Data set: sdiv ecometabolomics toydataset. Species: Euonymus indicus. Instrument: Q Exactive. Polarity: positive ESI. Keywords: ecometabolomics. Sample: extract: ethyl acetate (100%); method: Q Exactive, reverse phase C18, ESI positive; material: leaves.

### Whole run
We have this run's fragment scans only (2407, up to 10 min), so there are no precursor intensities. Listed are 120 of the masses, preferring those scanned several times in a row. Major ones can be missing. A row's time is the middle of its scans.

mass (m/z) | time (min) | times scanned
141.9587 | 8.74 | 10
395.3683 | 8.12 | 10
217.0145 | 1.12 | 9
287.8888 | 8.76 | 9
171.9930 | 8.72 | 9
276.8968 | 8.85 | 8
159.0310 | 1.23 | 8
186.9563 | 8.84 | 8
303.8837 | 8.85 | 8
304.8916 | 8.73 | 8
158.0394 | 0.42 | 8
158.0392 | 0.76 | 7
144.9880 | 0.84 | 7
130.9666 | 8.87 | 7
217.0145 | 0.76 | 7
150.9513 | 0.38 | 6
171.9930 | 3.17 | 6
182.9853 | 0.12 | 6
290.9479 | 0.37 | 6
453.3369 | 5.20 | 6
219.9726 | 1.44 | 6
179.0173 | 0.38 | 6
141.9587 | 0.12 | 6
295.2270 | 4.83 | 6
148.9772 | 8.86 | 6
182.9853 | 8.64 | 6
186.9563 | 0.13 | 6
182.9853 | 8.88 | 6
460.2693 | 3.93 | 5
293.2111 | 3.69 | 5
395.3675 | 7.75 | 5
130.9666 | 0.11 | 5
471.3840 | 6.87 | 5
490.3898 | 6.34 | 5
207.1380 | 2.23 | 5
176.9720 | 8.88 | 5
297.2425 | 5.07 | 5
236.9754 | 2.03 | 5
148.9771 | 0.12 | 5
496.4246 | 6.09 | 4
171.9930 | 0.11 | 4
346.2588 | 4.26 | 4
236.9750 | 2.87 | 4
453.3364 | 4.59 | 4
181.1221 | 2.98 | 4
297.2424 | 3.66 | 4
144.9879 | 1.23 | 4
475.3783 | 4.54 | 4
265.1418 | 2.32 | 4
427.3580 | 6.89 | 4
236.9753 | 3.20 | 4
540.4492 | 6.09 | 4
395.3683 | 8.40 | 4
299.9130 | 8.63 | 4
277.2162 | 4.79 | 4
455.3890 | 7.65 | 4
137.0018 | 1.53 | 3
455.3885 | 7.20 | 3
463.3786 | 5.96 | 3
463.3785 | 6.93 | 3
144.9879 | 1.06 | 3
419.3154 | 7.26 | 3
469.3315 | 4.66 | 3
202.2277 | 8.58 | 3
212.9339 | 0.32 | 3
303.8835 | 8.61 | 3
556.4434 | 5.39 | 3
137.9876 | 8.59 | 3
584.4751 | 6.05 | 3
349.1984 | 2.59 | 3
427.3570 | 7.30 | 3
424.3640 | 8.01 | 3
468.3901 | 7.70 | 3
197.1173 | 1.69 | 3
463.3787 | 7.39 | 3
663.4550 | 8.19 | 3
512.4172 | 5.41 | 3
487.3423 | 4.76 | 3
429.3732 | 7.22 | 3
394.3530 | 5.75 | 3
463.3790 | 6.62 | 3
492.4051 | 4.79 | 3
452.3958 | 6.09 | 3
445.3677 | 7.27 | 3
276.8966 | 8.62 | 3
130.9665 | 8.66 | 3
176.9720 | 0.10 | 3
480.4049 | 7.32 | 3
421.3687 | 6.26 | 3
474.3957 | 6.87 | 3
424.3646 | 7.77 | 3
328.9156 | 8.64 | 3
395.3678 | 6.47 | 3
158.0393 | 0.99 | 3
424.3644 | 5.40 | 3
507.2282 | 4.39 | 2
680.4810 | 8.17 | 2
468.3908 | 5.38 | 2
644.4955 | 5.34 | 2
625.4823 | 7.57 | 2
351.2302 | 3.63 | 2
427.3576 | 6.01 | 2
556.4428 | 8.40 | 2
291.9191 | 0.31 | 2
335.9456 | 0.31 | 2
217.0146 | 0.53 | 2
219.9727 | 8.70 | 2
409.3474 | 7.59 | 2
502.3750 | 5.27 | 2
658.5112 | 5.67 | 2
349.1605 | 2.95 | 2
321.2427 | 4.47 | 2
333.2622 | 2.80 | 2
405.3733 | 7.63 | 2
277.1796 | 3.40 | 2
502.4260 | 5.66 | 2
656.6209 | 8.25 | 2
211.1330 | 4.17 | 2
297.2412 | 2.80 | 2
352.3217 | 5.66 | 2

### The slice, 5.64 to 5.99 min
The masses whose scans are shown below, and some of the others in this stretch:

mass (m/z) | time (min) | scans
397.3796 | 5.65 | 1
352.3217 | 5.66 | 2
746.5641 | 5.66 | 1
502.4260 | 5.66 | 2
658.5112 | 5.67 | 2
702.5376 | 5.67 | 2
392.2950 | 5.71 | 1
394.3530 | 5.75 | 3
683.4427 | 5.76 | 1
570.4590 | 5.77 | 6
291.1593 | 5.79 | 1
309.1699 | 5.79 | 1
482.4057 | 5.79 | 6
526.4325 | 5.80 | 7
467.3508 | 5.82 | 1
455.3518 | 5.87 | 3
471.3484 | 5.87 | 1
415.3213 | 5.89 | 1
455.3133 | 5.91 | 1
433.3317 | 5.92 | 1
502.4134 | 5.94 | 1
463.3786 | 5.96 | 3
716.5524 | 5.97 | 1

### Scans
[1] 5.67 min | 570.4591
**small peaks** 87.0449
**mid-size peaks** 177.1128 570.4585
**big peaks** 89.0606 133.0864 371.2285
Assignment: C29H64NO9+; most likely C29H60O9 as [M+NH4]+. No structure assigned. (p = 0.96). Class: Organooxygen compounds.
Assigned peaks: 570.4585 C29H64NO9+ (precursor) | 371.2285 C16H35O9+ | 177.1128 C8H17O4+ | 133.0864 C6H13O3+ | 89.0606 C4H9O2+ | 87.0449 C4H7O2+
Possible structures for C29H60O9 [M+NH4]+ (probability): CCCCCCCCCCCC(C)OCCOCCOCCOCCOCCOCCOCCOCCO: 0.26 | CCCCCCCCCCCCCOCCOCCOCCOCCOCCOCCOCCOCCO: 0.14 | CCCCCCCCCCC(CC)OCCOCCOCCOCCOCCOCCOCCOCCO (in silico): 0.04 | CCCCCCC(CCCCCC)OCCOCCOCCOCCOCCOCCOCCOCCO (in silico): 0.03 | other: 0.53

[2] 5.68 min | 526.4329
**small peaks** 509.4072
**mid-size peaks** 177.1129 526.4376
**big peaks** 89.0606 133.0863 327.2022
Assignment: C27H60NO8+; most likely C27H56O8 as [M+NH4]+. No structure assigned. (p = 0.99). Class: Organooxygen compounds.
Assigned peaks: 526.4376 C27H60NO8+ (precursor) | 509.4072 C27H57O8+ (loss of NH3) | 327.2022 C14H31O8+
Possible structures for C27H56O8 [M+NH4]+ (probability): CCCCCCCCCCCCCOCCOCCOCCOCCOCCOCCOCCO: 0.19 | CCCCCCCCCCCC(C)OCCOCCOCCOCCOCCOCCOCCO (in silico): 0.10 | other: 0.71

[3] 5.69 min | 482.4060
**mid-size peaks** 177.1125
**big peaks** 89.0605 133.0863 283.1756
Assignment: C25H56NO7+; most likely C25H52O7 as [M+NH4]+. No structure assigned. (p = 0.93). Class: Organooxygen compounds.
Assigned peaks: 283.1756 C12H27O7+
Possible structures for C25H52O7 [M+NH4]+ (probability): CCCCCCCCCCCCCOCCOCCOCCOCCOCCOCCO: 0.28 | CCCCCCCCCCCC(C)OCCOCCOCCOCCOCCOCCO (in silico): 0.06 | other: 0.66

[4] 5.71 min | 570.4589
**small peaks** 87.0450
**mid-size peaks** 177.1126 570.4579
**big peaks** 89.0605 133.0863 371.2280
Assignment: C29H64NO9+; most likely C29H60O9 as [M+NH4]+. No structure assigned. (p = 0.95). Class: Organooxygen compounds.
Assigned peaks: 570.4579 C29H64NO9+ (precursor) | 371.2280 C16H35O9+ | 177.1126 C8H17O4+ | 133.0863 C6H13O3+ | 89.0605 C4H9O2+ | 87.0450 C4H7O2+
Possible structures for C29H60O9 [M+NH4]+ (probability): CCCCCCCCCCCC(C)OCCOCCOCCOCCOCCOCCOCCOCCO: 0.26 | CCCCCCCCCCCCCOCCOCCOCCOCCOCCOCCOCCOCCO: 0.14 | CCCCCCCCCCC(CC)OCCOCCOCCOCCOCCOCCOCCOCCO (in silico): 0.04 | CCCCCCC(CCCCCC)OCCOCCOCCOCCOCCOCCOCCOCCO (in silico): 0.03 | other: 0.53

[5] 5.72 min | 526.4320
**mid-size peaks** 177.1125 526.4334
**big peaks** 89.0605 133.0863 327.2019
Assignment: C27H60NO8+; most likely C27H56O8 as [M+NH4]+. No structure assigned. (p = 0.99). Class: Organooxygen compounds.
Assigned peaks: 526.4334 C27H60NO8+ (precursor) | 327.2019 C14H31O8+
Possible structures for C27H56O8 [M+NH4]+ (probability): CCCCCCCCCCCCCOCCOCCOCCOCCOCCOCCOCCO: 0.19 | CCCCCCCCCCCC(C)OCCOCCOCCOCCOCCOCCOCCO (in silico): 0.10 | other: 0.71

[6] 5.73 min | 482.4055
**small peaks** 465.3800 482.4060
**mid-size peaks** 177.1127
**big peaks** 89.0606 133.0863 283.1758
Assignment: C25H56NO7+; most likely C25H52O7 as [M+NH4]+. No structure assigned. (p = 0.92). Class: Organooxygen compounds.
Assigned peaks: 482.4060 C25H56NO7+ (precursor) | 465.3800 C25H53O7+ (loss of NH3) | 283.1758 C12H27O7+
Possible structures for C25H52O7 [M+NH4]+ (probability): CCCCCCCCCCCCCOCCOCCOCCOCCOCCOCCO: 0.28 | CCCCCCCCCCCC(C)OCCOCCOCCOCCOCCOCCO (in silico): 0.06 | other: 0.66

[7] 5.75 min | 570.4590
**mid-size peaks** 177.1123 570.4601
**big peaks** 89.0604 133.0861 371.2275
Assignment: C29H64NO9+; most likely C29H60O9 as [M+NH4]+. No structure assigned. (p = 0.95). Class: Organooxygen compounds.
Assigned peaks: 570.4601 C29H64NO9+ (precursor) | 371.2275 C16H35O9+ | 177.1123 C8H17O4+ | 133.0861 C6H13O3+ | 89.0604 C4H9O2+
Possible structures for C29H60O9 [M+NH4]+ (probability): CCCCCCCCCCCC(C)OCCOCCOCCOCCOCCOCCOCCOCCO: 0.26 | CCCCCCCCCCCCCOCCOCCOCCOCCOCCOCCOCCOCCO: 0.14 | CCCCCCCCCCC(CC)OCCOCCOCCOCCOCCOCCOCCOCCO (in silico): 0.04 | CCCCCCC(CCCCCC)OCCOCCOCCOCCOCCOCCOCCOCCO (in silico): 0.03 | other: 0.53

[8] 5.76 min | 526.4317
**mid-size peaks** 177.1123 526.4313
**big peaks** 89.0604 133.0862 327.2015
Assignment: C27H60NO8+; most likely C27H56O8 as [M+NH4]+. No structure assigned. (p = 0.98).
Assigned peaks: 526.4313 C27H60NO8+ (precursor) | 327.2015 C14H31O8+
Possible structures for C27H56O8 [M+NH4]+ (probability): CCCCCCCCCCCCCOCCOCCOCCOCCOCCOCCOCCO: 0.19 | CCCCCCCCCCCC(C)OCCOCCOCCOCCOCCOCCOCCO (in silico): 0.10 | other: 0.71

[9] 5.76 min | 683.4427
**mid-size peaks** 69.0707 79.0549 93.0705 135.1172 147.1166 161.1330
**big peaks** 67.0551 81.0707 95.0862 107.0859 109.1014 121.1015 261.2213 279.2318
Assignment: Fragments with one fitting formula: 161.1330 C12H17+, 135.1172 C10H15+, 121.1015 C9H13+, 109.1014 C8H13+, 107.0859 C8H11+, 95.0862 C7H11+, 93.0705 C7H9+, 81.0707 C6H9+, 79.0549 C6H7+, 69.0707 C5H9+.

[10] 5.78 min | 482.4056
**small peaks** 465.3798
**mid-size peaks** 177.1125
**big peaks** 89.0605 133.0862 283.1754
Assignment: C25H56NO7+; most likely C25H52O7 as [M+NH4]+. No structure assigned. (p = 0.92). Class: Organooxygen compounds.
Assigned peaks: 465.3798 C25H53O7+ (loss of NH3) | 283.1754 C12H27O7+
Possible structures for C25H52O7 [M+NH4]+ (probability): CCCCCCCCCCCCCOCCOCCOCCOCCOCCOCCO: 0.28 | CCCCCCCCCCCC(C)OCCOCCOCCOCCOCCOCCO (in silico): 0.06 | other: 0.66

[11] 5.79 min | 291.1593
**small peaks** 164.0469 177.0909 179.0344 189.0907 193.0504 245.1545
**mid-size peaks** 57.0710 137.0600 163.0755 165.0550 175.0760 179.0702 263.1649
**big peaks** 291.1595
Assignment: The ion is C17H23O4+. (p = 1.00).
Assigned peaks: 291.1595 C17H23O4+ (precursor) | 263.1649 C16H23O3+ (loss of CO) | 245.1545 C16H21O2+ (loss of CH2O2) | 193.0504 C10H9O4+ (loss of C7H14) | 189.0907 C12H13O2+ | 179.0702 C10H11O3+ | 179.0344 C9H7O4+ | 177.0909 C11H13O2+ | 175.0760 C11H11O2+ | 165.0550 C9H9O3+ | 164.0469 C9H8O3+• | 163.0755 C10H11O2+ | 137.0600 C8H9O2+ | 57.0710 C4H9+

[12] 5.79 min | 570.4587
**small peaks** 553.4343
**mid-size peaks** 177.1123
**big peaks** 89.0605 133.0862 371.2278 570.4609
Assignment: C29H64NO9+; most likely C29H60O9 as [M+NH4]+. No structure assigned. (p = 0.95). Class: Organooxygen compounds.
Assigned peaks: 570.4609 C29H64NO9+ (precursor) | 553.4343 C29H61O9+ (loss of NH3) | 371.2278 C16H35O9+ | 177.1123 C8H17O4+ | 133.0862 C6H13O3+ | 89.0605 C4H9O2+
Possible structures for C29H60O9 [M+NH4]+ (probability): CCCCCCCCCCCC(C)OCCOCCOCCOCCOCCOCCOCCOCCO: 0.26 | CCCCCCCCCCCCCOCCOCCOCCOCCOCCOCCOCCOCCO: 0.14 | CCCCCCCCCCC(CC)OCCOCCOCCOCCOCCOCCOCCOCCO (in silico): 0.04 | CCCCCCC(CCCCCC)OCCOCCOCCOCCOCCOCCOCCOCCO (in silico): 0.03 | other: 0.53

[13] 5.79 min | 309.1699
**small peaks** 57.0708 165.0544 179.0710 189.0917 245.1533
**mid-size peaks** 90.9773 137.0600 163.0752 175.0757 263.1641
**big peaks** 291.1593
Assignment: C17H25O5+; most likely C17H24O5 as [M+H]+. No structure assigned. (p = 0.98).
Assigned peaks: 291.1593 C17H23O4+ (loss of H2O) | 263.1641 C16H23O3+ (loss of CH2O2) | 189.0917 C12H13O2+ | 179.0710 C10H11O3+ | 175.0757 C11H11O2+ | 165.0544 C9H9O3+ | 163.0752 C10H11O2+ | 137.0600 C8H9O2+ | 57.0708 C4H9+

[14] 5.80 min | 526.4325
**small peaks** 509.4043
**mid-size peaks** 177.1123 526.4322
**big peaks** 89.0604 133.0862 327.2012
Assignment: C27H60NO8+; most likely C27H56O8 as [M+NH4]+. No structure assigned. (p = 0.98). Class: Organooxygen compounds.
Possible structures for C27H56O8 [M+NH4]+ (probability): CCCCCCCCCCCCCOCCOCCOCCOCCOCCOCCOCCO: 0.19 | CCCCCCCCCCCC(C)OCCOCCOCCOCCOCCOCCOCCO (in silico): 0.10 | other: 0.71

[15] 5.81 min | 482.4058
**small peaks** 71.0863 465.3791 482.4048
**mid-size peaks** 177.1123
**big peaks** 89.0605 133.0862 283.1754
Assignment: C25H56NO7+; most likely C25H52O7 as [M+NH4]+. No structure assigned. (p = 0.92). Class: Organooxygen compounds.
Assigned peaks: 482.4048 C25H56NO7+ (precursor) | 465.3791 C25H53O7+ (loss of NH3) | 283.1754 C12H27O7+ | 71.0863 C5H11+
Possible structures for C25H52O7 [M+NH4]+ (probability): CCCCCCCCCCCCCOCCOCCOCCOCCOCCOCCO: 0.28 | CCCCCCCCCCCC(C)OCCOCCOCCOCCOCCOCCO (in silico): 0.06 | other: 0.66

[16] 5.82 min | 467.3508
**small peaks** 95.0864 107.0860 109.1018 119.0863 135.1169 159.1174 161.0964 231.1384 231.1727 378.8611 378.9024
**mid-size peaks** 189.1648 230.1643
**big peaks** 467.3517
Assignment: Fragments with one fitting formula: 159.1174 C12H15+, 135.1169 C10H15+, 119.0863 C9H11+, 109.1018 C8H13+, 107.0860 C8H11+, 95.0864 C7H11+.

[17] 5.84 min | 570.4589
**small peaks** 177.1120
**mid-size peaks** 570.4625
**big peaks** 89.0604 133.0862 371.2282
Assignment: C29H64NO9+; most likely C29H60O9 as [M+NH4]+. No structure assigned. (p = 0.94).
Assigned peaks: 570.4625 C29H64NO9+ (precursor) | 371.2282 C16H35O9+ | 177.1120 C8H17O4+ | 133.0862 C6H13O3+ | 89.0604 C4H9O2+
Possible structures for C29H60O9 [M+NH4]+ (probability): CCCCCCCCCCCC(C)OCCOCCOCCOCCOCCOCCOCCOCCO: 0.26 | CCCCCCCCCCCCCOCCOCCOCCOCCOCCOCCOCCOCCO: 0.14 | CCCCCCCCCCC(CC)OCCOCCOCCOCCOCCOCCOCCOCCO (in silico): 0.04 | CCCCCCC(CCCCCC)OCCOCCOCCOCCOCCOCCOCCOCCO (in silico): 0.03 | other: 0.53

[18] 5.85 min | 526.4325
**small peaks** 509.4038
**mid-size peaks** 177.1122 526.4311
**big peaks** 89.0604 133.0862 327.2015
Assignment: C27H60NO8+; most likely C27H56O8 as [M+NH4]+. No structure assigned. (p = 0.98). Class: Organooxygen compounds.
Assigned peaks: 526.4311 C27H60NO8+ (precursor) | 327.2015 C14H31O8+
Possible structures for C27H56O8 [M+NH4]+ (probability): CCCCCCCCCCCCCOCCOCCOCCOCCOCCOCCOCCO: 0.19 | CCCCCCCCCCCC(C)OCCOCCOCCOCCOCCOCCOCCO (in silico): 0.10 | other: 0.71

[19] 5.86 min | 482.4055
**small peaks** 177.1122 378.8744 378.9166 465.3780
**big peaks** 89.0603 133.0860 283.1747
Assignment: C25H56NO7+; most likely C25H52O7 as [M+NH4]+. No structure assigned. (p = 0.92). Class: Organooxygen compounds.
Possible structures for C25H52O7 [M+NH4]+ (probability): CCCCCCCCCCCCCOCCOCCOCCOCCOCCOCCO: 0.28 | CCCCCCCCCCCC(C)OCCOCCOCCOCCOCCOCCO (in silico): 0.06 | other: 0.66

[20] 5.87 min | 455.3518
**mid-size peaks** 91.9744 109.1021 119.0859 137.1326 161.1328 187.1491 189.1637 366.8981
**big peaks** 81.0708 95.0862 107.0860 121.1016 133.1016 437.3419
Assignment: The ion is C30H47O3+. (p = 1.00). Class: Prenol lipids.
Assigned peaks: 437.3419 C30H45O2+ (loss of H2O) | 189.1637 C14H21+ | 187.1491 C14H19+ | 161.1328 C12H17+ | 137.1326 C10H17+ | 133.1016 C10H13+ | 121.1016 C9H13+ | 119.0859 C9H11+ | 109.1021 C8H13+ | 107.0860 C8H11+ | 95.0862 C7H11+ | 81.0708 C6H9+

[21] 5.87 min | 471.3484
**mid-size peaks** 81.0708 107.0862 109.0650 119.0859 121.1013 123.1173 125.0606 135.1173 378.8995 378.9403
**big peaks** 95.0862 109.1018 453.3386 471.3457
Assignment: C30H47O4+; most likely C30H46O4 as [M+H]+. No structure assigned. (p = 0.74). Class: Prenol lipids.
Assigned peaks: 471.3457 C30H47O4+ (precursor) | 453.3386 C30H45O3+ (loss of H2O) | 135.1173 C10H15+ | 125.0606 C7H9O2+ | 123.1173 C9H15+ | 121.1013 C9H13+ | 119.0859 C9H11+ | 109.1018 C8H13+ | 109.0650 C7H9O+ | 107.0862 C8H11+ | 95.0862 C7H11+ | 81.0708 C6H9+
Possible structures for C30H46O4 [M+H]+ (probability): CC1C(=O)C(O)=CC2C1(C)CCC1C2(C)CCC2(C)C3CC(C)(C(=O)O)CCC3(C)CCC12C: 0.22 | enoxolone, CC1(C(=O)O)CCC2(C)CCC3(C)C(=CC(=O)C4C5(C)CCC(O)C(C)(C)C5CCC43C)C2C1: 0.06 | 11-Keto-beta-boswellic acid, CC1CCC2(C)CCC3(C)C(=CC(=O)C4C5(C)CCC(O)C(C)(C(=O)O)C5CCC43C)C2C1C: 0.06 | CC1C(=O)CC(=O)C2C3(C)CCC4(C)C5CC(C)(C)CCC5(C)CCC4(C)C3CCC12C(=O)O: 0.05 | CC1(C)CCC2(C)CCC3(C)C(=CC(=O)C4C5(C)CCC(O)C(C)(C(=O)O)C5CCC43C)C2C1: 0.04 | other: 0.57

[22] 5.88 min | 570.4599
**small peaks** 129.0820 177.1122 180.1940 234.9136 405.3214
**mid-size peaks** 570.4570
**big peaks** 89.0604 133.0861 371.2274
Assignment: C29H64NO9+; most likely C29H60O9 as [M+NH4]+. No structure assigned. (p = 0.94). Class: Organooxygen compounds.
Assigned peaks: 570.4570 C29H64NO9+ (precursor) | 177.1122 C8H17O4+ | 133.0861 C6H13O3+ | 89.0604 C4H9O2+
Possible structures for C29H60O9 [M+NH4]+ (probability): CCCCCCCCCCCC(C)OCCOCCOCCOCCOCCOCCOCCOCCO: 0.26 | CCCCCCCCCCCCCOCCOCCOCCOCCOCCOCCOCCOCCO: 0.14 | CCCCCCCCCCC(CC)OCCOCCOCCOCCOCCOCCOCCOCCO (in silico): 0.04 | CCCCCCC(CCCCCC)OCCOCCOCCOCCOCCOCCOCCOCCO (in silico): 0.03 | other: 0.53

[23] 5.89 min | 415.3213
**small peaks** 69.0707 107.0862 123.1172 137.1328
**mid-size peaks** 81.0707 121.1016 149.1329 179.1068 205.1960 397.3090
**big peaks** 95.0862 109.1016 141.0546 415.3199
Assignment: The ion is C27H43O3+. (p = 1.00).
Assigned peaks: 415.3199 C27H43O3+ (precursor) | 205.1960 C15H25+ | 179.1068 C11H15O2+ | 149.1329 C11H17+ | 141.0546 C7H9O3+ | 137.1328 C10H17+ | 123.1172 C9H15+ | 121.1016 C9H13+ | 109.1016 C8H13+ | 107.0862 C8H11+ | 95.0862 C7H11+ | 81.0707 C6H9+ | 69.0707 C5H9+

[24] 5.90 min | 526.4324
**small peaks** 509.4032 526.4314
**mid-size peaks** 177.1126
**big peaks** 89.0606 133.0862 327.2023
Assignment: C27H60NO8+; most likely C27H56O8 as [M+NH4]+. No structure assigned. (p = 0.97).
Assigned peaks: 526.4314 C27H60NO8+ (precursor) | 327.2023 C14H31O8+
Possible structures for C27H56O8 [M+NH4]+ (probability): CCCCCCCCCCCCCOCCOCCOCCOCCOCCOCCOCCO: 0.19 | CCCCCCCCCCCC(C)OCCOCCOCCOCCOCCOCCOCCO (in silico): 0.10 | other: 0.71

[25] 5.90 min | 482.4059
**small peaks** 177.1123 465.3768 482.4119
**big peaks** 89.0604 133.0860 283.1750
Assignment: C25H56NO7+; most likely C25H52O7 as [M+NH4]+. No structure assigned. (p = 0.92).
Assigned peaks: 482.4119 C25H56NO7+ (precursor) | 283.1750 C12H27O7+
Possible structures for C25H52O7 [M+NH4]+ (probability): CCCCCCCCCCCCCOCCOCCOCCOCCOCCOCCO: 0.28 | CCCCCCCCCCCC(C)OCCOCCOCCOCCOCCOCCO (in silico): 0.06 | other: 0.66

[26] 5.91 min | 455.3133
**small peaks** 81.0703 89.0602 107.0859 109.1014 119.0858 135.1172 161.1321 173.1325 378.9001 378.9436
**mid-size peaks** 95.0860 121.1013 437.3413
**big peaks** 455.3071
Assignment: Fragments with one fitting formula: 173.1325 C13H17+, 135.1172 C10H15+, 121.1013 C9H13+, 119.0858 C9H11+, 109.1014 C8H13+, 107.0859 C8H11+, 95.0860 C7H11+, 89.0602 C4H9O2+, 81.0703 C6H9+.

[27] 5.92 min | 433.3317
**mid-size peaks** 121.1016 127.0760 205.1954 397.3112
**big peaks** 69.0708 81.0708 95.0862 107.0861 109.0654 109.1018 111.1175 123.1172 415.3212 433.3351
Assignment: The ion is C27H45O4+. (p = 0.91).
Assigned peaks: 433.3351 C27H45O4+ (precursor) | 415.3212 C27H43O3+ (loss of H2O) | 397.3112 C27H41O2+ (loss of 2 H2O) | 205.1954 C15H25+ | 127.0760 C7H11O2+ | 123.1172 C9H15+ | 121.1016 C9H13+ | 111.1175 C8H15+ | 109.1018 C8H13+ | 109.0654 C7H9O+ | 107.0861 C8H11+ | 95.0862 C7H11+ | 81.0708 C6H9+ | 69.0708 C5H9+

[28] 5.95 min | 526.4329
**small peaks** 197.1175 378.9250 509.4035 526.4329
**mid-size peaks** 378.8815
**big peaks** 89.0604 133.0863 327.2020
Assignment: C27H60NO8+; most likely C27H56O8 as [M+NH4]+. No structure assigned. (p = 0.95). Class: Organooxygen compounds.
Assigned peaks: 526.4329 C27H60NO8+ (precursor) | 327.2020 C14H31O8+ | 197.1175 C11H17O3+
Possible structures for C27H56O8 [M+NH4]+ (probability): CCCCCCCCCCCCCOCCOCCOCCOCCOCCOCCOCCO: 0.19 | CCCCCCCCCCCC(C)OCCOCCOCCOCCOCCOCCOCCO (in silico): 0.10 | other: 0.71

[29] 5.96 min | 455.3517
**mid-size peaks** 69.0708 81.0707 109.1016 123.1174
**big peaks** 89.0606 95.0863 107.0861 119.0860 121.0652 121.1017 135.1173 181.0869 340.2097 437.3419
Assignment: The ion is C30H47O3+. (p = 1.00).
Assigned peaks: 437.3419 C30H45O2+ (loss of H2O) | 181.0869 C10H13O3+ | 135.1173 C10H15+ | 123.1174 C9H15+ | 121.1017 C9H13+ | 121.0652 C8H9O+ | 119.0860 C9H11+ | 109.1016 C8H13+ | 107.0861 C8H11+ | 95.0863 C7H11+ | 81.0707 C6H9+ | 69.0708 C5H9+

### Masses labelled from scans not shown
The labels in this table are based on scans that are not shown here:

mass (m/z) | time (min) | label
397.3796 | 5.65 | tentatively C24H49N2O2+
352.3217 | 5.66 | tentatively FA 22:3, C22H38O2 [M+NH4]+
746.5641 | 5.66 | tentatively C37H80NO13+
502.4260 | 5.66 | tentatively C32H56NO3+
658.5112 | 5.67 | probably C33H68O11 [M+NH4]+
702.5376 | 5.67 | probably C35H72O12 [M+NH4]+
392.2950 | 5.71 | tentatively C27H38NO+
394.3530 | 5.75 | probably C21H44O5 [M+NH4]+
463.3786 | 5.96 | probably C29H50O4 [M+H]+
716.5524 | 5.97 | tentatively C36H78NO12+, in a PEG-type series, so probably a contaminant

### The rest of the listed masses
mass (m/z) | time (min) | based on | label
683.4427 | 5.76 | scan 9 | unlabelled
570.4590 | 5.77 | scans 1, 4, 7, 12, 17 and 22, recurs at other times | probably C29H60O9 [M+NH4]+ (perhaps background, or a peak's tail)
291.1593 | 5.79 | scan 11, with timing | probably [M+H-H2O]+ of the molecule that gives 309.1699 (C17H24O5)
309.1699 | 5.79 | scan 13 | probably C17H24O5 [M+H]+
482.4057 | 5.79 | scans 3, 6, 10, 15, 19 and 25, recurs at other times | probably C25H52O7 [M+NH4]+ (perhaps background, or a peak's tail)
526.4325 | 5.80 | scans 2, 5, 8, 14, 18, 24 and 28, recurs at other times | probably C27H56O8 [M+NH4]+ (perhaps background, or a peak's tail)
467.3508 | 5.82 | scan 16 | unlabelled
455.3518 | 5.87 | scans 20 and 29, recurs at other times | C30H47O3+ (perhaps background, or a peak's tail)
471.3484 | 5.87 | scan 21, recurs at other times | probably C30H46O4 [M+H]+ (perhaps background, or a peak's tail)
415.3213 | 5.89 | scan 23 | C27H43O3+
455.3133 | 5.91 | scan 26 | unlabelled
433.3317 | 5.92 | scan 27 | C27H45O4+
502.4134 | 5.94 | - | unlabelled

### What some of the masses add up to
- At 5.79 min, 2 masses probably come from one molecule, C17H24O5: 309.1699 [M+H]+ and 291.1593 [M+H-H2O]+.